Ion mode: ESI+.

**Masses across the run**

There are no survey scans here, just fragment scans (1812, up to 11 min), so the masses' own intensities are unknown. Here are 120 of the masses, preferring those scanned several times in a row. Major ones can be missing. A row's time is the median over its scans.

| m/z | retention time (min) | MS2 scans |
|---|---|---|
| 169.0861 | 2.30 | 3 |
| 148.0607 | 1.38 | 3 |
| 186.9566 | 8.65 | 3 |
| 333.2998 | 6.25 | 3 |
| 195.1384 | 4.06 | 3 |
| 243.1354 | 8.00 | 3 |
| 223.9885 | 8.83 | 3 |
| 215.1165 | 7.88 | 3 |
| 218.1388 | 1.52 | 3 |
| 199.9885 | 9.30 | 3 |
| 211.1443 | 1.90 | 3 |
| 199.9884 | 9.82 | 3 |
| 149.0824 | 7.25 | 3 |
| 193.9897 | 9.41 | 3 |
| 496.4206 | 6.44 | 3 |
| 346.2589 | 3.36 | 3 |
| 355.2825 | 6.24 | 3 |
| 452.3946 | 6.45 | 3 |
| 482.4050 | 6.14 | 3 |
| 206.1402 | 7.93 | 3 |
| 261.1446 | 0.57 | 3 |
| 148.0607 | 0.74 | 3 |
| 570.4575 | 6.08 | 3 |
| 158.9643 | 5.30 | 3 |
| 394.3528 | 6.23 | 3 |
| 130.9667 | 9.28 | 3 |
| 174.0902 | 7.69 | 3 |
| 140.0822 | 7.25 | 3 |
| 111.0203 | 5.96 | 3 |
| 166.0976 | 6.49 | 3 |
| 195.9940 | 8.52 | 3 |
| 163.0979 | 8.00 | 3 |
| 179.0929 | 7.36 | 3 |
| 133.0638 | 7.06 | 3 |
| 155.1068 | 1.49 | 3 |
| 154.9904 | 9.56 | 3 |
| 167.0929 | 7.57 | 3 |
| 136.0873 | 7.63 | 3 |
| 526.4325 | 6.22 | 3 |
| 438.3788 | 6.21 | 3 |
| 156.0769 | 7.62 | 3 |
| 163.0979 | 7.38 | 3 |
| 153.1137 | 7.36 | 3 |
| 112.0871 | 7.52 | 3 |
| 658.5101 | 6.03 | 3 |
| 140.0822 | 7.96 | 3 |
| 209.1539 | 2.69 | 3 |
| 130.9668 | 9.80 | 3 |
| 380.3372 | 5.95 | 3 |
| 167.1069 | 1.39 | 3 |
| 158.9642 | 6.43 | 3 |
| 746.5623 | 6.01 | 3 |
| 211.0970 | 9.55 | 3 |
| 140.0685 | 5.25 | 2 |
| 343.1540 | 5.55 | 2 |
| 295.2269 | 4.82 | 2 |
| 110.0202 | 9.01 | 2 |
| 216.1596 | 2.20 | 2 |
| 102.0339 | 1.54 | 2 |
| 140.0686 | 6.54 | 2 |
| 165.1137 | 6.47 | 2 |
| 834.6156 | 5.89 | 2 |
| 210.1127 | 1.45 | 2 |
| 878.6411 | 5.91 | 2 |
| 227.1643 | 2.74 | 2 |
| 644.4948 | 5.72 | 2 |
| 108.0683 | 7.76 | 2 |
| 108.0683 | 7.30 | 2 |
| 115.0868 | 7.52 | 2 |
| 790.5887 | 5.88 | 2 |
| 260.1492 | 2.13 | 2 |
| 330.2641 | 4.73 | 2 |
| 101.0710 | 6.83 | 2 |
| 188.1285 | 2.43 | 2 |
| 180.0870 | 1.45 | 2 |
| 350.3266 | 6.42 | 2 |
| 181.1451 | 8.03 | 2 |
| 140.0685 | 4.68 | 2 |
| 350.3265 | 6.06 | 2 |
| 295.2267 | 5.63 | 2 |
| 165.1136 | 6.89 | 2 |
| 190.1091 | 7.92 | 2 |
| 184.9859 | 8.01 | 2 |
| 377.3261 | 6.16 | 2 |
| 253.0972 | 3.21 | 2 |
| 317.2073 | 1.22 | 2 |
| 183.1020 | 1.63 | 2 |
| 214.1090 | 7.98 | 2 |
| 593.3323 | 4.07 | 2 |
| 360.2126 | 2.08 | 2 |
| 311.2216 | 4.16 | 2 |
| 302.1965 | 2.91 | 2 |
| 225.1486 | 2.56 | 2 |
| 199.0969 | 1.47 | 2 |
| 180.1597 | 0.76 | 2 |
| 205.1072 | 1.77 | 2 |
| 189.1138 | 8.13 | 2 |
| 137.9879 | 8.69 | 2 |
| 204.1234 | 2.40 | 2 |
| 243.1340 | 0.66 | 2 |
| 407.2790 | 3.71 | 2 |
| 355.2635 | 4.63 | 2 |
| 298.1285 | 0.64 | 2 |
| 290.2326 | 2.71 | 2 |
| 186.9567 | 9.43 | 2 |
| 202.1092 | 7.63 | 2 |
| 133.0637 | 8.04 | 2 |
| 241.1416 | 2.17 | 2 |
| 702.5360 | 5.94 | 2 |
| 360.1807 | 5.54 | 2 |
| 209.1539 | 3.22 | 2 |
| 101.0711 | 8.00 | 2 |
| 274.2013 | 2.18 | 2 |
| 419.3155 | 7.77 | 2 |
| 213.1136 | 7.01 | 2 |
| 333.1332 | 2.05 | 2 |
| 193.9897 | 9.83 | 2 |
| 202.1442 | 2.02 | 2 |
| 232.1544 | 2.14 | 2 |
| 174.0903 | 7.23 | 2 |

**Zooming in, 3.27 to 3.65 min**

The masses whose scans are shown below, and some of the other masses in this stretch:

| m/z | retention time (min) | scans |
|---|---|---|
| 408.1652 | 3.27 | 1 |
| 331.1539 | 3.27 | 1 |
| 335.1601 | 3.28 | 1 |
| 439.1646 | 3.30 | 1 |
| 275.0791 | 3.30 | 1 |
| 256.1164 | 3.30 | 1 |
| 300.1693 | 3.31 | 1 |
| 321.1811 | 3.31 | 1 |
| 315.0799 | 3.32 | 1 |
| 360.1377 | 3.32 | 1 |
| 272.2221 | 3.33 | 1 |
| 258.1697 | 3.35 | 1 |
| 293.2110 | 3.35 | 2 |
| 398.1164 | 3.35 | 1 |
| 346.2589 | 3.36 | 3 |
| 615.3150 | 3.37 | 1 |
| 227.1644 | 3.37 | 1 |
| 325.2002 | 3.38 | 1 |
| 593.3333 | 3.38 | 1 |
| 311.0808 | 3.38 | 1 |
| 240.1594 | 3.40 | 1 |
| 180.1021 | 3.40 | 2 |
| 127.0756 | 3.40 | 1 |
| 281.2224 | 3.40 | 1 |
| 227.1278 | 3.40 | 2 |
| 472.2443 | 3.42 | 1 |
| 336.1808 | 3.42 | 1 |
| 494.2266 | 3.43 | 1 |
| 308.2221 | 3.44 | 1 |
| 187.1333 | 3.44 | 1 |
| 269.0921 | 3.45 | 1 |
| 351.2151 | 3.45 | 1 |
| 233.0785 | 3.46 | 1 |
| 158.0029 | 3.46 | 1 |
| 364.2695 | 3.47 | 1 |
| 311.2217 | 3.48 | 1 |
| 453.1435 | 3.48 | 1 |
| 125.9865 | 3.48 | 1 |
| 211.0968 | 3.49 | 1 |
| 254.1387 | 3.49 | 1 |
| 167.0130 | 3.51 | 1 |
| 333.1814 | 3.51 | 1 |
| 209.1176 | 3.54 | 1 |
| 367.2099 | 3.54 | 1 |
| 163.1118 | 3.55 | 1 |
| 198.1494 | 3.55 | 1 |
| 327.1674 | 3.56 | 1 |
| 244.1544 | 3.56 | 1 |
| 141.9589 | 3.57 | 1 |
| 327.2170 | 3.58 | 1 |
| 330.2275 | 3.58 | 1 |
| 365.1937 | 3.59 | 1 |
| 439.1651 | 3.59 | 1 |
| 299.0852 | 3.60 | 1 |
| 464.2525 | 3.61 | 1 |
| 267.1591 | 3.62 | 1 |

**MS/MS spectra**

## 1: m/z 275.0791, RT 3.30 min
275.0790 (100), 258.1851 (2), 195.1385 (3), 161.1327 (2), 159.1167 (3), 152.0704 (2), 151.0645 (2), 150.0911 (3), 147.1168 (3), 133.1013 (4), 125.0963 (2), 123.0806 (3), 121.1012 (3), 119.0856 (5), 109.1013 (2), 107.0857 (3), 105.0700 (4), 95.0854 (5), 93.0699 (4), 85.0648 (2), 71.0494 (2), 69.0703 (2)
The ion is C15H12N2NaO2+. Another ion of the same compound would help confirm this.

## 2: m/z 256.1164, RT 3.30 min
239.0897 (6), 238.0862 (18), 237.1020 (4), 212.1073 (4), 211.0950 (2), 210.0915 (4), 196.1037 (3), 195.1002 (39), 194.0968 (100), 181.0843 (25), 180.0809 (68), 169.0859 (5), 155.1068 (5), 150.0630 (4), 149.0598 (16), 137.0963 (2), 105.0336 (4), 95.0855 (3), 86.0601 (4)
Best ion formula, uncertain: C16H18NS+. Confidence 0.59.
Peaks:
  194.0968 C14H12N+ loss of C2H6S
  180.0809 C13H10N+ loss of C3H8S

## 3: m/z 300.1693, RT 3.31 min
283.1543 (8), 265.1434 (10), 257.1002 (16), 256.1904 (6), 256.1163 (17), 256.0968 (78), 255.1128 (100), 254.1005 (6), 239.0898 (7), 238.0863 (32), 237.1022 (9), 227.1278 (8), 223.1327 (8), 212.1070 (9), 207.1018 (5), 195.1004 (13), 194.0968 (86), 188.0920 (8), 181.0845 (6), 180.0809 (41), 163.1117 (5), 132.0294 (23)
Best ion formula, uncertain: C17H22N3O2+. Confidence 0.89.
Peaks:
  255.1128 C15H15N2O2+ loss of C2H7N
  237.1022 C15H13N2O+
  212.1070 C14H14NO+ loss of C3H8N2O
  194.0968 C14H12N+
  180.0809 C13H10N+
  163.1117 C11H15O+

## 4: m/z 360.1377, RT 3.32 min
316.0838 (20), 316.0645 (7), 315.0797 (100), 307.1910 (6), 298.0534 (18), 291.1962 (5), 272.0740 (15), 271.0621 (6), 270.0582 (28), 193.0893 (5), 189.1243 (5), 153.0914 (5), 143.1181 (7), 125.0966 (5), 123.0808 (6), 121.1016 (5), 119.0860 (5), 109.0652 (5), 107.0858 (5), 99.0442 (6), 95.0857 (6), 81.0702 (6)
Precursor loses C2H7N to 315.0797. Tentative formulas, best first: C18H22N3O3S+, score 0.75. The first would be C18H21N3O3S as [M+H]+. Assuming C18H22N3O3S+: fragments: 315.0797 C16H15N2O3S+, 272.0740 C15H14NO2S+, 270.0582 C15H12NO2S+, 193.0893 C8H17O3S+, 189.1243 C8H17N2O3+, 153.0914 C9H13O2+, 143.1181 C7H15N2O+, 125.0966 C8H13O+, 123.0808 C8H11O+, 121.1016 C9H13+, 119.0860 C9H11+, 109.0652 C7H9O+, 107.0858 C8H11+, 99.0442 C5H7O2+, 95.0857 C7H11+, 81.0702 C6H9+. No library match.

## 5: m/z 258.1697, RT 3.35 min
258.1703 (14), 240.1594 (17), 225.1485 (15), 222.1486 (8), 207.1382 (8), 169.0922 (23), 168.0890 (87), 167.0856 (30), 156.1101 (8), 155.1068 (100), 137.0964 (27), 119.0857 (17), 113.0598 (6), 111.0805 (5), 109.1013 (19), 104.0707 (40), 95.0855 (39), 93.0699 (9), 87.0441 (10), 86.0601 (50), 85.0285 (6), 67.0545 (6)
C13H24NO4+; most likely C13H23NO4 as [M+H]+. No structure assigned. Confidence 0.85.
Peaks:
  258.1703 precursor
  240.1594 C13H22NO3+ loss of H2O
  222.1486 C13H20NO2+ loss of 2 H2O
  155.1068 C9H15O2+
  137.0964 C9H13O+
  119.0857 C9H11+
  113.0598 C6H9O2+
  111.0805 C7H11O+
  109.1013 C8H13+
  104.0707 C4H10NO2+
  95.0855 C7H11+
  93.0699 C7H9+
  87.0441 C4H7O2+
  86.0601 C4H8NO+
  85.0285 C4H5O2+
  67.0545 C5H7+

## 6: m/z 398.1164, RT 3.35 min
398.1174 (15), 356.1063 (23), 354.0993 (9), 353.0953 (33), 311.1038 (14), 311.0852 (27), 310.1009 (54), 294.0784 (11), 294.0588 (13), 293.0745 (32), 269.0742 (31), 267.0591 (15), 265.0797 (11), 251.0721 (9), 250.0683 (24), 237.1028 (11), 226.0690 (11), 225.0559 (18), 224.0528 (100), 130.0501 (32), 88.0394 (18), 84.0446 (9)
Best ion formula, uncertain: C20H20N3O4S+. Confidence 0.58.
Chance of each structure for C20H19N3O4S [M+H]+:
  NC(=O)CCC(NC(=O)Cc1ccc2sc(-c3ccccc3)nc2c1)C(=O)O (in silico) 11%
  none of these 89%
Peaks:
  398.1174 precursor
  356.1063 C18H18N3O3S+ loss of C2H2O
  353.0953 C19H17N2O3S+ loss of CH3NO
  311.0852 C17H15N2O2S+ loss of C3H5NO2
  310.1009 C17H16N3OS+ loss of C3H4O3
  294.0588 C17H12NO2S+
  293.0745 C17H13N2OS+
  269.0742 C15H13N2OS+
  267.0591 C15H11N2OS+
  265.0797 C16H13N2S+
  250.0683 C16H12NS+
  237.1028 C15H13N2O+
  226.0690 C14H12NS+
  224.0528 C14H10NS+
  130.0501 C5H8NO3+
  88.0394 C3H6NO2+
  84.0446 C4H6NO+

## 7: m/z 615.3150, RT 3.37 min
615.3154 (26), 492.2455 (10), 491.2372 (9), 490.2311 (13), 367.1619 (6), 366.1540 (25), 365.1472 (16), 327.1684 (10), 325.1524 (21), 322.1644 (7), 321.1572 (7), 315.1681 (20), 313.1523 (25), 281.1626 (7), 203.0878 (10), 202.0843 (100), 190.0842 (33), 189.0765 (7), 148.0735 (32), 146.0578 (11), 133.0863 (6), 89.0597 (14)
Tentatively Urobilinogen, CCC1=C(C)C(Cc2[nH]c(Cc3[nH]c(CC4NC(=O)C(C)=C4CC)c(C)c3CCC(=O)O)c(CCC(=O)O)c2C)NC1=O (C33H44N4O6, [M+Na]+). Confidence 0.63. Class: Tetrapyrroles and derivatives.
Chance of each structure for C33H44N4O6 [M+Na]+:
  Urobilinogen, CCC1=C(C)C(Cc2[nH]c(Cc3[nH]c(CC4NC(=O)C(C)=C4CC)c(C)c3CCC(=O)O)c(CCC(=O)O)c2C)NC1=O 63%
  CCC1=C(C)C(Cc2[nH]c(Cc3[nH]c(CC4NC(=O)C(CC)=C4C)c(C)c3CCC(=O)O)c(CCC(=O)O)c2C)NC1=O 4%
  none of these 33%
Peaks:
  615.3154 precursor
  490.2311 C26H33N3NaO5+
  367.1619 C16H23N4O6+
  366.1540 C16H22N4O6+•
  365.1472 C19H22N2NaO4+
  327.1684 C17H24N2NaO3+
  325.1524 C17H22N2NaO3+
  322.1644 C17H24NO5+
  321.1572 C18H22N2NaO2+
  315.1681 C16H24N2NaO3+
  313.1523 C16H22N2NaO3+
  281.1626 C16H22N2NaO+
  202.0843 C10H13NNaO2+
  190.0842 C9H13NNaO2+
  148.0735 C7H11NNaO+
  146.0578 C7H9NNaO+

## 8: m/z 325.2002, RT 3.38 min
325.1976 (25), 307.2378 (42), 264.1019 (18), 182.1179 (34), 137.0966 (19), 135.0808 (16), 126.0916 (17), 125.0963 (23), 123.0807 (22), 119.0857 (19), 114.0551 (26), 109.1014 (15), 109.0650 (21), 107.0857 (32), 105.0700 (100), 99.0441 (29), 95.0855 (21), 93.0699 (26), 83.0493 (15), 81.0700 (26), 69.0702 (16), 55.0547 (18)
Best ion formula, uncertain: C18H29O5+. This scan alone may not settle the call. Confidence 0.71.
Peaks:
  325.1976 precursor
  137.0966 C9H13O+
  135.0808 C9H11O+
  125.0963 C8H13O+
  123.0807 C8H11O+
  119.0857 C9H11+
  109.1014 C8H13+
  109.0650 C7H9O+
  107.0857 C8H11+
  105.0700 C8H9+
  99.0441 C5H7O2+
  95.0855 C7H11+
  93.0699 C7H9+
  83.0493 C5H7O+
  81.0700 C6H9+
  69.0702 C5H9+
  55.0547 C4H7+

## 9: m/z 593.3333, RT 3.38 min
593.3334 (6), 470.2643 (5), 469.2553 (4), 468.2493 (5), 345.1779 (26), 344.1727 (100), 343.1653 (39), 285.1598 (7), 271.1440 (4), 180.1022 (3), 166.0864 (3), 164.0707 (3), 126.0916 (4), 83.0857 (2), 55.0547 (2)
Appears at about the same time as scan 7, and together they fit one molecule, C33H44N4O6, as [M+Na]+ there and [M+H]+ here. The ion is then C33H45N4O6+.
Chance of each structure for C33H44N4O6 [M+H]+:
  CCC1=C(C)C(Cc2[nH]c(C=C3N=C(CC4NC(=O)C(C)C4CC)C(C)=C3CCC(=O)O)c(CCC(=O)O)c2C)NC1=O (in silico) 16%
  none of these 84%
Peaks:
  593.3334 precursor
  470.2643 C26H36N3O5+
  468.2493 C26H34N3O5+
  344.1727 C19H24N2O4+•
  343.1653 C19H23N2O4+
  285.1598 C17H21N2O2+
  126.0916 C7H12NO+

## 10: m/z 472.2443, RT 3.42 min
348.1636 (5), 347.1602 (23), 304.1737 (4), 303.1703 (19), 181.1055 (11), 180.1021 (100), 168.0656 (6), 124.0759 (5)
Best ion formula, uncertain: C25H34N3O6+. This scan alone may not settle the call. Confidence 0.85.
Peaks:
  347.1602 C18H23N2O5+
  303.1703 C17H23N2O3+
  180.1021 C10H14NO2+
  168.0656 C8H10NO3+
  124.0759 C7H10NO+

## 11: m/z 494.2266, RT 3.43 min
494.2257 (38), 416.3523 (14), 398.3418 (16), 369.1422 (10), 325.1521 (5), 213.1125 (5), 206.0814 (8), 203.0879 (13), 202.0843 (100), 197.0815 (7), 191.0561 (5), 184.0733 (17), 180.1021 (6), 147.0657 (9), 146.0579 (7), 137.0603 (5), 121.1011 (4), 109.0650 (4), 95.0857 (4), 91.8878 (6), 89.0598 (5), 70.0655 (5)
Best ion formula, uncertain: C25H33N3NaO6+. Another ion of the same compound would help confirm this. Confidence 0.64.
Peaks:
  494.2257 precursor
  369.1422 C18H22N2NaO5+
  325.1521 C17H22N2NaO3+
  213.1125 C11H17O4+
  206.0814 C11H12NO3+
  202.0843 C10H13NNaO2+
  197.0815 C10H13O4+
  191.0561 C7H11O6+
  180.1021 C10H14NO2+
  147.0657 C6H11O4+
  146.0579 C7H9NNaO+
  137.0603 C8H9O2+
  121.1011 C9H13+
  109.0650 C7H9O+
  95.0857 C7H11+
  70.0655 C4H8N+

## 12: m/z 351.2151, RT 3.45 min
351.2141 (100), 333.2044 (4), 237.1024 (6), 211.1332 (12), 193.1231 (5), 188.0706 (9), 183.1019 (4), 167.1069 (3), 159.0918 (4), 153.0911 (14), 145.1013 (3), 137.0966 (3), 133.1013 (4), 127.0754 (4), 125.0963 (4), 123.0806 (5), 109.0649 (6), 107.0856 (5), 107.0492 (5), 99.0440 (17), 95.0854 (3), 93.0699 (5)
Precursor loses H2O to 333.2044. Low-mass fragments fit 167.1069 C10H15O2+, 159.0918 C10H11N2+, 153.0911 C9H13O2+, 145.1013 C11H13+, 137.0966 C9H13O+, 133.1013 C10H13+, 127.0754 C7H11O2+, 125.0963 C8H13O+, 123.0806 C8H11O+, 109.0649 C7H9O+, 107.0856 C8H11+, 107.0492 C7H7O+, 99.0440 C5H7O2+, 95.0854 C7H11+, 93.0699 C7H9+. Formula: undetermined. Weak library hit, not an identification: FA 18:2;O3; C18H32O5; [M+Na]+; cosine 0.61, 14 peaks.

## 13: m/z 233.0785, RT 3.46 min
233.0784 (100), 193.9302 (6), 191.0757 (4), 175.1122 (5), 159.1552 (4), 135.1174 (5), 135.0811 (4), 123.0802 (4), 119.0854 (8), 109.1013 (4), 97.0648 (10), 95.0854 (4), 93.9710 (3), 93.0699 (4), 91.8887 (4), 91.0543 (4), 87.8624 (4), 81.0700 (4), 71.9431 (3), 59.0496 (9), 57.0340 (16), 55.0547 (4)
C11H14NaO4+; most likely C11H14O4 as [M+Na]+. No structure assigned. This scan alone may not settle the call. Confidence 0.71.
Chance of each structure for C11H14O4 [M+Na]+:
  Dimethyl carbate, COC(=O)C1C2C=CC(C2)C1C(=O)OC 34%
  none of these 66%
Peaks:
  233.0784 precursor
  135.0811 C9H11O+ loss of C2H3NaO3
  123.0802 C8H11O+
  119.0854 C9H11+
  109.1013 C8H13+
  97.0648 C6H9O+
  95.0854 C7H11+
  93.0699 C7H9+
  91.0543 C7H7+
  81.0700 C6H9+
  59.0496 C3H7O+
  57.0340 C3H5O+
  55.0547 C4H7+

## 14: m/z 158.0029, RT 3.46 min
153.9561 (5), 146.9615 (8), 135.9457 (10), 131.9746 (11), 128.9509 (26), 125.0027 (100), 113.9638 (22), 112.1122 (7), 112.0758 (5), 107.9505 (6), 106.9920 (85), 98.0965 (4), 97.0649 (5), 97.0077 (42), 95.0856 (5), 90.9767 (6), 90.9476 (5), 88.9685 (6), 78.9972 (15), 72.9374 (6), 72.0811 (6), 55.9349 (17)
Formula: undetermined. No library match.

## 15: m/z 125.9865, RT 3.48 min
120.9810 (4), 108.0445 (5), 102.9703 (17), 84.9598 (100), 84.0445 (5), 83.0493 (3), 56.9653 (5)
Likely calcium adduct ion: CaC3H4NO2+. Confidence 0.65.

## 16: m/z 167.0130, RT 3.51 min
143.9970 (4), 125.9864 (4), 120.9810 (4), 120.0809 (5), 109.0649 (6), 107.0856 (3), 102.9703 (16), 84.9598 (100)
Likely calcium adduct ion: CaC5H7N2O2+. Confidence 0.54.

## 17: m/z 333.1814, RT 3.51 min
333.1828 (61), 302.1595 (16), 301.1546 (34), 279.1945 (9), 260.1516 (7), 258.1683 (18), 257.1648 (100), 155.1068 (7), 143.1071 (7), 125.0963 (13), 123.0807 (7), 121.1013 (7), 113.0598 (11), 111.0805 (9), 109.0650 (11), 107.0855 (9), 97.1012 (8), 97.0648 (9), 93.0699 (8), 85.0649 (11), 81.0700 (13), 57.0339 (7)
C18H25N2O4+; most likely C18H24N2O4 as [M+H]+. No structure assigned. This scan alone may not settle the call. Confidence 0.89.
Peaks:
  333.1828 precursor
  301.1546 C17H21N2O3+ loss of CH4O
  257.1648 C16H21N2O+ loss of C2H4O3
  155.1068 C9H15O2+
  143.1071 C8H15O2+
  125.0963 C8H13O+
  123.0807 C8H11O+
  121.1013 C9H13+
  113.0598 C6H9O2+
  111.0805 C7H11O+
  109.0650 C7H9O+
  107.0855 C8H11+
  97.1012 C7H13+
  97.0648 C6H9O+
  93.0699 C7H9+
  85.0649 C5H9O+
  81.0700 C6H9+
  57.0339 C3H5O+

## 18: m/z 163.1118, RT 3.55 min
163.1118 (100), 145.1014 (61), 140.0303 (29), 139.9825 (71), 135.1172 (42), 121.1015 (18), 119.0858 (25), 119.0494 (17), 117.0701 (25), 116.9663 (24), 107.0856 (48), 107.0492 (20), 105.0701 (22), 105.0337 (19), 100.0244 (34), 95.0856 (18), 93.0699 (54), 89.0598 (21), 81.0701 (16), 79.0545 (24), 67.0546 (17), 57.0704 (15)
The ion is C11H15O+. Confidence 1.00.
Peaks:
  163.1118 precursor
  145.1014 C11H13+ loss of H2O
  135.1172 C10H15+ loss of CO
  121.1015 C9H13+ loss of C2H2O
  119.0858 C9H11+ loss of C2H4O
  119.0494 C8H7O+ loss of C3H8
  117.0701 C9H9+ loss of C2H6O
  107.0856 C8H11+ loss of C3H4O
  107.0492 C7H7O+ loss of C4H8
  105.0701 C8H9+ loss of C3H6O
  105.0337 C7H5O+ loss of C4H10
  95.0856 C7H11+ loss of C4H4O
  93.0699 C7H9+ loss of C4H6O
  81.0701 C6H9+ loss of C5H6O
  79.0545 C6H7+ loss of C5H8O
  67.0546 C5H7+ loss of C6H8O
  57.0704 C4H9+

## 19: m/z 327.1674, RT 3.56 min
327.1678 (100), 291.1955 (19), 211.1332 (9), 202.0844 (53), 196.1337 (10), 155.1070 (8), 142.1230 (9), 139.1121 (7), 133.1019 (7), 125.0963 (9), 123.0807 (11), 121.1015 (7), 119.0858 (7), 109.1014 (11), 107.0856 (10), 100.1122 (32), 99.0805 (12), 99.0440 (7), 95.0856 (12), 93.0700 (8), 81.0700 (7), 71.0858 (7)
Low-mass fragments fit 155.1070 C9H15O2+, 142.1230 C8H16NO+, 139.1121 C9H15O+, 125.0963 C8H13O+, 123.0807 C8H11O+, 121.1015 C9H13+, 119.0858 C9H11+, 109.1014 C8H13+, 107.0856 C8H11+, 100.1122 C6H14N+, 99.0805 C6H11O+, 99.0440 C5H7O2+, 95.0856 C7H11+, 93.0700 C7H9+, 81.0700 C6H9+, 71.0858 C5H11+. Formula: undetermined. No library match.

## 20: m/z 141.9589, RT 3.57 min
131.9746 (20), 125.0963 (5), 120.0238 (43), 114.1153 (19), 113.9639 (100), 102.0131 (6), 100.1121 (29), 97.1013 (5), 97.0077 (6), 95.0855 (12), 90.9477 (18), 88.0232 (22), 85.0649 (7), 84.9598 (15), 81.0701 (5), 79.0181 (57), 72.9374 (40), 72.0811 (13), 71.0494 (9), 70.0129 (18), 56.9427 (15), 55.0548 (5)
Likely iron adduct ion: FeC3H4NO2+. Confidence 0.97.

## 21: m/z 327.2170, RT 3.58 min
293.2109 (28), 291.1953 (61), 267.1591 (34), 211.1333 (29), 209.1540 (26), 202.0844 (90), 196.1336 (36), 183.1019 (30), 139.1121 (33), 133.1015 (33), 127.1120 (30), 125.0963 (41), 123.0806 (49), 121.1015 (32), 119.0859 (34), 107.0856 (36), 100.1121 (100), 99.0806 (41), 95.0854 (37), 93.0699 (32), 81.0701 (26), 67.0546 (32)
C18H31O5+; most likely C18H30O5 as [M+H]+. No structure assigned. This scan alone may not settle the call. Confidence 0.71.
Peaks:
  291.1953 C18H27O3+ loss of 2 H2O
  267.1591 C15H23O4+ loss of C3H8O
  211.1333 C12H19O3+
  209.1540 C13H21O2+
  183.1019 C10H15O3+
  139.1121 C9H15O+
  133.1015 C10H13+
  127.1120 C8H15O+
  125.0963 C8H13O+
  123.0806 C8H11O+
  121.1015 C9H13+
  119.0859 C9H11+
  107.0856 C8H11+
  99.0806 C6H11O+
  95.0854 C7H11+
  93.0699 C7H9+
  81.0701 C6H9+
  67.0546 C5H7+

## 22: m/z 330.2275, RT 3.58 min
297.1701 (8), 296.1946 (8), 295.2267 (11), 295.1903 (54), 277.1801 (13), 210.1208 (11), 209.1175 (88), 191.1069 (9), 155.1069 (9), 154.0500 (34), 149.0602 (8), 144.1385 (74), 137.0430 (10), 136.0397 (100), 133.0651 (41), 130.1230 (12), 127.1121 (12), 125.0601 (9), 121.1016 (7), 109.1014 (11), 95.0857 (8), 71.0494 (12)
Best ion formula, uncertain: C17H32NO5+. Confidence 0.81.
Peaks:
  295.1903 C17H27O4+ loss of H2O + NH3
  277.1801 C17H25O3+ loss of 2 H2O + NH3
  155.1069 C9H15O2+
  154.0500 C7H8NO3+
  149.0602 C9H9O2+
  133.0651 C9H9O+
  127.1121 C8H15O+
  125.0601 C7H9O2+
  121.1016 C9H13+
  109.1014 C8H13+
  95.0857 C7H11+
  71.0494 C4H7O+

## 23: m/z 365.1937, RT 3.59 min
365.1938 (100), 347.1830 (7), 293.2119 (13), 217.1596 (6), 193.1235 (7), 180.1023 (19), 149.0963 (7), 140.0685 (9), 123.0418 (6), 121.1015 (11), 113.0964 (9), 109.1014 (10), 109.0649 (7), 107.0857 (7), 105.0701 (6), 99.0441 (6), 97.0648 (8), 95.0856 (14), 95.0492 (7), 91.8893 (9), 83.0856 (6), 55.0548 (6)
C18H30NaO6+; most likely C18H30O6 as [M+Na]+. No structure assigned. Another ion of the same compound would help confirm this. Confidence 0.78.
Peaks:
  365.1938 precursor
  347.1830 C18H28NaO5+ loss of H2O
  217.1596 C15H21O+
  193.1235 C12H17O2+
  149.0963 C10H13O+
  123.0418 C5H8NaO2+
  121.1015 C9H13+
  113.0964 C7H13O+
  109.1014 C8H13+
  109.0649 C7H9O+
  107.0857 C8H11+
  105.0701 C8H9+
  99.0441 C5H7O2+
  97.0648 C6H9O+
  95.0856 C7H11+
  95.0492 C6H7O+
  83.0856 C6H11+
  55.0548 C4H7+

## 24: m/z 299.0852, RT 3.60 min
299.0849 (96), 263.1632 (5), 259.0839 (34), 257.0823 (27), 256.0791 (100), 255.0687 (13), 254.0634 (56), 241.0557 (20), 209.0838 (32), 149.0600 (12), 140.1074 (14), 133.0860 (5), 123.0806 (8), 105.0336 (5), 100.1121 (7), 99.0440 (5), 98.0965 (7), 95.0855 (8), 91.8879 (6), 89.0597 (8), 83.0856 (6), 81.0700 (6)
Precursor loses HNCO to 256.0791, CH3NO to 254.0634. Low-mass fragments fit 99.0440 C5H7O2+, 98.0965 C6H12N+, 95.0855 C7H11+, 89.0597 C4H9O2+, 83.0856 C6H11+, 81.0700 C6H9+. Formula: undetermined. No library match.

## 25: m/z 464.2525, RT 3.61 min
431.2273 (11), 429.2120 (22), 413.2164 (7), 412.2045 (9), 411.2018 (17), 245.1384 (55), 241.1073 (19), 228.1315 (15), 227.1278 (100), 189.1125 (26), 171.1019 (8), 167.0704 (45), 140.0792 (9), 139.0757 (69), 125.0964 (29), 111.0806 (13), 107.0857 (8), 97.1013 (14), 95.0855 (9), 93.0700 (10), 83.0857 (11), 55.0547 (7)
Low-mass fragments fit 171.1019 C9H15O3+, 167.0704 C9H11O3+, 139.0757 C8H11O2+, 125.0964 C8H13O+, 111.0806 C7H11O+, 107.0857 C8H11+, 97.1013 C7H13+, 95.0855 C7H11+, 93.0700 C7H9+, 83.0857 C6H11+, 55.0547 C4H7+. Formula: undetermined. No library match.

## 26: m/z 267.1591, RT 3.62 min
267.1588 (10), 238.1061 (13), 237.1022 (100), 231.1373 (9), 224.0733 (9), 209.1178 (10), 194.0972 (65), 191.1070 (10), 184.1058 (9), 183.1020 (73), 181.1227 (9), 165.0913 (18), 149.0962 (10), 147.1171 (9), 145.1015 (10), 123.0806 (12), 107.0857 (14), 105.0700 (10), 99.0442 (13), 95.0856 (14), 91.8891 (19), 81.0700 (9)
The ion is C15H23O4+.

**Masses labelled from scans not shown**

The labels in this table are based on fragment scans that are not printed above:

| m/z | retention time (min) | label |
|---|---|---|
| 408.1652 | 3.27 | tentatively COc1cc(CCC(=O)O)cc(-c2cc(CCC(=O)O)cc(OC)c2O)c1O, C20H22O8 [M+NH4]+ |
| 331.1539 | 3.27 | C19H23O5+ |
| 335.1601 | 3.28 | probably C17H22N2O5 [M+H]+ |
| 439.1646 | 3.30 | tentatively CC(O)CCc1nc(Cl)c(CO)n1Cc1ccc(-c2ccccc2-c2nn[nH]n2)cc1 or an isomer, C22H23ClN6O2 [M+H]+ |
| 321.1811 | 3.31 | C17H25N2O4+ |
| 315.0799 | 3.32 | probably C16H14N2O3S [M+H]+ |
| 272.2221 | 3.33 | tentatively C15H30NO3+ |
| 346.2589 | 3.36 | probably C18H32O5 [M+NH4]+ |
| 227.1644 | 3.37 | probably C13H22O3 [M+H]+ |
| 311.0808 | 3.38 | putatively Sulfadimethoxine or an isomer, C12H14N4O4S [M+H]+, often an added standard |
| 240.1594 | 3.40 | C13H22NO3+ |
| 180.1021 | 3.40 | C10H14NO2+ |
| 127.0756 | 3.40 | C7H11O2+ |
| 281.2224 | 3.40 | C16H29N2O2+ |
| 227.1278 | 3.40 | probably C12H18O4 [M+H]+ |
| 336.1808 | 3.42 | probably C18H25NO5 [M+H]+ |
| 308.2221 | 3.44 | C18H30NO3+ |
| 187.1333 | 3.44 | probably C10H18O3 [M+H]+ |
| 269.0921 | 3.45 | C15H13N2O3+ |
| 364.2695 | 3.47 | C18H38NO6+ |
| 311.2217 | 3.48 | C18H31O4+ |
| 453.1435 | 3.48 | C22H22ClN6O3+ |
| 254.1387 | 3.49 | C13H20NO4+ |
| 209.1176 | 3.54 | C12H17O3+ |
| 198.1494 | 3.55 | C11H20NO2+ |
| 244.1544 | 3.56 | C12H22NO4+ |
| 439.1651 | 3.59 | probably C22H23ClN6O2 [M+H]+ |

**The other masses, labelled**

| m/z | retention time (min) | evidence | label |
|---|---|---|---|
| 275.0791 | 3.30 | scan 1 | probably C15H12N2NaO2+ |
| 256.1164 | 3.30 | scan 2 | tentatively C16H18NS+ |
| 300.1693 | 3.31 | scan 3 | tentatively C17H22N3O2+ |
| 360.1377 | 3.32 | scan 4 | no label |
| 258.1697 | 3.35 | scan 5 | probably C13H23NO4 [M+H]+ |
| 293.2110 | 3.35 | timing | probably [M+H-2H2O]+ of the molecule that gives 346.2589 (C18H32O5) |
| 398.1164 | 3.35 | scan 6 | tentatively C20H20N3O4S+ |
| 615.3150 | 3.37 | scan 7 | tentatively Urobilinogen, C33H44N4O6 [M+Na]+ |
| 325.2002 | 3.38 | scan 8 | tentatively C18H29O5+ |
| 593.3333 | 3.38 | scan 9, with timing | probably [M+H]+ of the molecule that gives 615.3150 (tentatively Urobilinogen) |
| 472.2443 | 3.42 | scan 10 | tentatively C25H34N3O6+ |
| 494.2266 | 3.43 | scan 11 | tentatively C25H33N3NaO6+ |
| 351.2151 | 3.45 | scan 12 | no label |
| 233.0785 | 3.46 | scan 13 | probably C11H14O4 [M+Na]+ |
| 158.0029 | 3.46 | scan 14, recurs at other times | no label (perhaps background, or a peak's tail) |
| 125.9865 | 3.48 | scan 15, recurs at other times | probably a calcium adduct ion (perhaps background, or a peak's tail) |
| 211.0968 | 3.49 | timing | probably [M+H]+ of the molecule that gives 233.0785 (C11H14O4) |
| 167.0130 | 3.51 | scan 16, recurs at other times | probably a calcium adduct ion (perhaps background, or a peak's tail) |
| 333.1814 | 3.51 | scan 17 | probably C18H24N2O4 [M+H]+ |
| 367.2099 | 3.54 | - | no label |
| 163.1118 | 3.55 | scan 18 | C11H15O+ |
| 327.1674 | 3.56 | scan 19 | no label |
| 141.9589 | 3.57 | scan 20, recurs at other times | probably an iron adduct ion (perhaps background, or a peak's tail) |
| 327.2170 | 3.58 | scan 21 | probably C18H30O5 [M+H]+ |
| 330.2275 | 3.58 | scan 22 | tentatively C17H32NO5+ |
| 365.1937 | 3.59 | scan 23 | probably C18H30O6 [M+Na]+ |
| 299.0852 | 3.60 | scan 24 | no label |
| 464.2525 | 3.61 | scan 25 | no label |
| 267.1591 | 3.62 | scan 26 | probably C15H23O4+ |

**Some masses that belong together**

- At 3.36 min, 2 masses probably come from one molecule, C18H32O5: 346.2589 [M+NH4]+ and 293.2110 [M+H-2H2O]+.
- At 3.37 min, 2 masses probably come from one molecule, tentatively Urobilinogen (C33H44N4O6): 615.3150 [M+Na]+ and 593.3333 [M+H]+.
- At 3.46 min, 2 masses probably come from one molecule, C11H14O4: 233.0785 [M+Na]+ and 211.0968 [M+H]+.